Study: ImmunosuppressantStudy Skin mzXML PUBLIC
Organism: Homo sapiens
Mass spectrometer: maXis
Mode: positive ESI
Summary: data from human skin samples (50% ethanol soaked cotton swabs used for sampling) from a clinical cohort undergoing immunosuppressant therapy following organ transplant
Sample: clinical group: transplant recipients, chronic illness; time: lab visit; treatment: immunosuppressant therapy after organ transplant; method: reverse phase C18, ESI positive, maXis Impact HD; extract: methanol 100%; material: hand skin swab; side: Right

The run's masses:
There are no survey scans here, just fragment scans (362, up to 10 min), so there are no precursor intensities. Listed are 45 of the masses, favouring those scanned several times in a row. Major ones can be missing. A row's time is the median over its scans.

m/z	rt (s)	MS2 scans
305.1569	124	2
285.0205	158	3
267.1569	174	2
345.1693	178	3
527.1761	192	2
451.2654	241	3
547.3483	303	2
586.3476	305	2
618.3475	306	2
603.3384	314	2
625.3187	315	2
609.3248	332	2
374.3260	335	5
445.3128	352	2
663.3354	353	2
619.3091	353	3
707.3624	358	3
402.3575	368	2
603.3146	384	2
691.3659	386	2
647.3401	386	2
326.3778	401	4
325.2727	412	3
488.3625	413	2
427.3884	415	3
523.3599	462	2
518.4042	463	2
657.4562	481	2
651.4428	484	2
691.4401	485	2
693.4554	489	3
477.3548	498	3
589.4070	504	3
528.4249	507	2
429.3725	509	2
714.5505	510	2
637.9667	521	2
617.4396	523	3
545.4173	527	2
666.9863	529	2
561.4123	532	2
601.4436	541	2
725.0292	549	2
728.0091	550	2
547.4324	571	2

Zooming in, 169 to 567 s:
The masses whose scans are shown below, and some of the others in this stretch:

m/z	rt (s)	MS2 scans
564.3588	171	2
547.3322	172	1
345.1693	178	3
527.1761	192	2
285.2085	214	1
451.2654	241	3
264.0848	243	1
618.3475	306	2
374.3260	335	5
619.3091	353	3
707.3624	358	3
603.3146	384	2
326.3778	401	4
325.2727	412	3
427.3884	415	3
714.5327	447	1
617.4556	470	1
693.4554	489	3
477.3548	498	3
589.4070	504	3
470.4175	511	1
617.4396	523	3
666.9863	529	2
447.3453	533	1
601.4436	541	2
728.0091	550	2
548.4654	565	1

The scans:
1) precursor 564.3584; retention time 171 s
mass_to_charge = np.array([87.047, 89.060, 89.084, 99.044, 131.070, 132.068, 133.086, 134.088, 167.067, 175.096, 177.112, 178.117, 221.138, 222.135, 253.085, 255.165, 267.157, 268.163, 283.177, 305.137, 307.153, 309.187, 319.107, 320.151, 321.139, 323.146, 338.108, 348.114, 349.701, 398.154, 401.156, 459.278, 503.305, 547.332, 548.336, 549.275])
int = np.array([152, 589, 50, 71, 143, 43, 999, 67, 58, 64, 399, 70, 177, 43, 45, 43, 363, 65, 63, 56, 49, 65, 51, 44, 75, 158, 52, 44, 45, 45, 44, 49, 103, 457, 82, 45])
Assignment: [M+NH4]+ of C24H50O13: dodecaethylene glycol, OCCOCCOCCOCCOCCOCCOCCOCCOCCOCCOCCOCCO. (p = 0.90). Likely class: Organooxygen compounds.
Ranked candidates for C24H50O13 [M+NH4]+:
  dodecaethylene glycol, OCCOCCOCCOCCOCCOCCOCCOCCOCCOCCOCCOCCO 90%
  other 10%
Peaks:
  89.060 = C4H9O2+
  99.044 = C5H7O2+
  131.070 = C6H11O3+
  133.086 = C6H13O3+
  175.096 = C8H15O4+
  177.112 = C8H17O4+
  221.138 = C10H21O5+
  222.135 = C9H20NO5+
  253.085 = C16H13O3+
  305.137 = C17H21O5+
  307.153 = C17H23O5+
  309.187 = C21H25O2+
  459.278 = C20H43O11+
  503.305 = C22H47O12+ loss of C2H7NO
  547.332 = C24H51O13+ loss of NH3

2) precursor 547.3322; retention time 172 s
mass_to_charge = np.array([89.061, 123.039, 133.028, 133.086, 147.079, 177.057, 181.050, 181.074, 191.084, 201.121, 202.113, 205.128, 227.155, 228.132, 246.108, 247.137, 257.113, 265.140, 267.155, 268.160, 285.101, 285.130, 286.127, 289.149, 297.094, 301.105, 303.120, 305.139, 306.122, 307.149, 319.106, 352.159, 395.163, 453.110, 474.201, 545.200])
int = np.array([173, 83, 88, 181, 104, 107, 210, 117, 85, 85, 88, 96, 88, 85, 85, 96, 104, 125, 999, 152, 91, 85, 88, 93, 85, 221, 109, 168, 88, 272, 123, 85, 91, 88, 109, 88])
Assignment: Comes out with scan 1, and the two masses fit one molecule, C24H50O13, as [M+NH4]+ there and [M+H]+ here. That would make the ion C24H51O13+.

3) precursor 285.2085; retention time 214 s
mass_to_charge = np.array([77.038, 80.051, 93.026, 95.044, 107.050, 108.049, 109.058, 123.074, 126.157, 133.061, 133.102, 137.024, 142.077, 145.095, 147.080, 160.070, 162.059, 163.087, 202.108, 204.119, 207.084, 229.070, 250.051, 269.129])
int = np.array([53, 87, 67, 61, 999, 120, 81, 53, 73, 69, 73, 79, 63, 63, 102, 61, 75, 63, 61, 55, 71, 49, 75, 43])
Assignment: Not annotated.

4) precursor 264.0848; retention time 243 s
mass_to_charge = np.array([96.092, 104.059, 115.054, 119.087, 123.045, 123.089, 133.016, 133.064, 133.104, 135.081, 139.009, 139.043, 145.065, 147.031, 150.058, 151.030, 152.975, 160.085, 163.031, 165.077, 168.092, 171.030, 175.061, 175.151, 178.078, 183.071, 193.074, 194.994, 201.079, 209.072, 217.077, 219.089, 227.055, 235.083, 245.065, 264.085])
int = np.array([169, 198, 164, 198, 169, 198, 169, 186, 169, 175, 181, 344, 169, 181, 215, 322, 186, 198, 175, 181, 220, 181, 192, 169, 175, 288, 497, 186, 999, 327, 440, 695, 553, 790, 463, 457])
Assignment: Small ions: 135.081 C9H11O+, 115.054 C9H7+.

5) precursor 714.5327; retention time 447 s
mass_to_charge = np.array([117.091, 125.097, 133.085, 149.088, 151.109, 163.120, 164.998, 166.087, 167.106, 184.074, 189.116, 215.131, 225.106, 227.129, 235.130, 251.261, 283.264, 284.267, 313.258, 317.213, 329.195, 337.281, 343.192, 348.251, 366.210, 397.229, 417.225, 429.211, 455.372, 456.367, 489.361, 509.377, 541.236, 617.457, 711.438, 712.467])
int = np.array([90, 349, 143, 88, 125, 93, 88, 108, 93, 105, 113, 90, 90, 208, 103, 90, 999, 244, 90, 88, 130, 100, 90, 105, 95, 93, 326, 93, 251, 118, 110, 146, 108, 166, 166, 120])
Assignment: Composition C36H76NO12+; not identified further. (p = 0.92). Likely class: Fatty Acyls. This scan alone may not settle the call.
Peaks:
  117.091 = C6H13O2+
  125.097 = C8H13O+
  133.085 = C6H13O3+
  166.087 = C9H12NO2+
  167.106 = C10H15O2+
  189.116 = C12H15NO+•
  227.129 = C15H17NO+•
  283.264 = C18H35O2+
  317.213 = C20H29O3+
  329.195 = C17H29O6+
  343.192 = C21H27O4+

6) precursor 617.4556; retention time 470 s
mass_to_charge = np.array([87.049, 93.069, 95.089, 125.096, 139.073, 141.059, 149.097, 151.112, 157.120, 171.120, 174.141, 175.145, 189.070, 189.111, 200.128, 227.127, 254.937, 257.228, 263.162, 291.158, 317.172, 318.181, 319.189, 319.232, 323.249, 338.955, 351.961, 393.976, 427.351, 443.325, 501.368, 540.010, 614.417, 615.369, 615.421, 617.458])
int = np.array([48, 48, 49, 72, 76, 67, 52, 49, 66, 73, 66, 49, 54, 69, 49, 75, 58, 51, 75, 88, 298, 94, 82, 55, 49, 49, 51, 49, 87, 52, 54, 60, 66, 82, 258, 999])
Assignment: Small ions: 151.112 C10H15O+, 149.097 C10H13O+.

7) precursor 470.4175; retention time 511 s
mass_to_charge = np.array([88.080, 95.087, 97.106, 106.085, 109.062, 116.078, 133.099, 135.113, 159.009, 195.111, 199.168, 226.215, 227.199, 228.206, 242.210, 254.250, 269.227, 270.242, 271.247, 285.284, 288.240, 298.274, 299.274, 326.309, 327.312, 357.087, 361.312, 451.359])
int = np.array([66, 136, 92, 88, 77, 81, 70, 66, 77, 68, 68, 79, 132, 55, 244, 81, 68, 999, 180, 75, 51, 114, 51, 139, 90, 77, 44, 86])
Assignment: Ranked ion formulas (unconfirmed): C28H56NO4+ 0.20. Small ions: 135.113 C5H15N2O2+.

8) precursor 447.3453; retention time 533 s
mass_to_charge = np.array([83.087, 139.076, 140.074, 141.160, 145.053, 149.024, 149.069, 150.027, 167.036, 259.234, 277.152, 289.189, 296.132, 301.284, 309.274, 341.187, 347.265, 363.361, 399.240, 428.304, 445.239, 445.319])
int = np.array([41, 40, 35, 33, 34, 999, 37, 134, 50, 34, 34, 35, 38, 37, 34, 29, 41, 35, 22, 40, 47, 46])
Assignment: C28H47O4+; most likely C28H46O4 as [M+H]+. No structure assigned. (p = 0.81). Likely class: Benzene and substituted derivatives.
Peaks:
  149.024 = C8H5O3+

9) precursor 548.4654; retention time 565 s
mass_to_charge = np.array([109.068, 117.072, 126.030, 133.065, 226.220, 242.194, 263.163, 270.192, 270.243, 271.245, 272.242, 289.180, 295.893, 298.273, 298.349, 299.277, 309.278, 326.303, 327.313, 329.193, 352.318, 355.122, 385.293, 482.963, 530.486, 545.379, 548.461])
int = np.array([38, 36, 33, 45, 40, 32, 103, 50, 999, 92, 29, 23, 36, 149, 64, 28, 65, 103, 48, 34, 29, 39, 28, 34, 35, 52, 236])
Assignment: Ranked ion formulas (unconfirmed): C34H62NO4+ 0.54. Assuming C34H62NO4+: fragments: 326.303 C20H40NO2+, 309.278 C20H37O2+, 298.349 C20H44N+, 298.273 C18H36NO2+, 270.243 C16H32NO2+, 263.163 C16H23O3+, 133.065 C9H9O+.

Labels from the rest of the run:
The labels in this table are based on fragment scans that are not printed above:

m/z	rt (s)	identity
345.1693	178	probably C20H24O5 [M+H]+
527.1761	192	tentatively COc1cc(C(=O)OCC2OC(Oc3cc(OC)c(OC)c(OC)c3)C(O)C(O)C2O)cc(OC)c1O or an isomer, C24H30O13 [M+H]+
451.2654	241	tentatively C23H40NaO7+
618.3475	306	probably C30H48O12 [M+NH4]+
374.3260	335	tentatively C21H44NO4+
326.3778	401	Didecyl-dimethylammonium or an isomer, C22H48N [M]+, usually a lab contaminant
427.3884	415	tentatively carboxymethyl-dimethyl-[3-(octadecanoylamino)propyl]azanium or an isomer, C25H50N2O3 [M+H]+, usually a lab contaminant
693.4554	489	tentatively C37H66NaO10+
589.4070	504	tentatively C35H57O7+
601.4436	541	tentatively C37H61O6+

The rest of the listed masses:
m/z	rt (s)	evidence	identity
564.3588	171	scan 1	dodecaethylene glycol, C24H50O13 [M+NH4]+, usually a lab contaminant
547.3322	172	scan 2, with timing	probably [M+H]+ of the molecule that gives 564.3588 (dodecaethylene glycol), usually a lab contaminant
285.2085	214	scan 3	unlabelled
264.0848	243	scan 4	unlabelled
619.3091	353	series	probably an ethoxylated polymer, in a series with steps of C2H4O
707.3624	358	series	probably an ethoxylated polymer, in a series with steps of C2H4O
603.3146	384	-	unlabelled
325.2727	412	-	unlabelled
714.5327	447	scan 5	probably C36H76NO12+
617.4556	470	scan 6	unlabelled
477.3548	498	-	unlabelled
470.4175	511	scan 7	unlabelled
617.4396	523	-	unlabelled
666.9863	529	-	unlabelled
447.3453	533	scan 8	probably C28H46O4 [M+H]+
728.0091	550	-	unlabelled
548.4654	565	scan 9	unlabelled

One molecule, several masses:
- At 171 s, 2 masses probably come from one molecule, dodecaethylene glycol (C24H50O13), usually a lab contaminant: 564.3588 [M+NH4]+ and 547.3322 [M+H]+.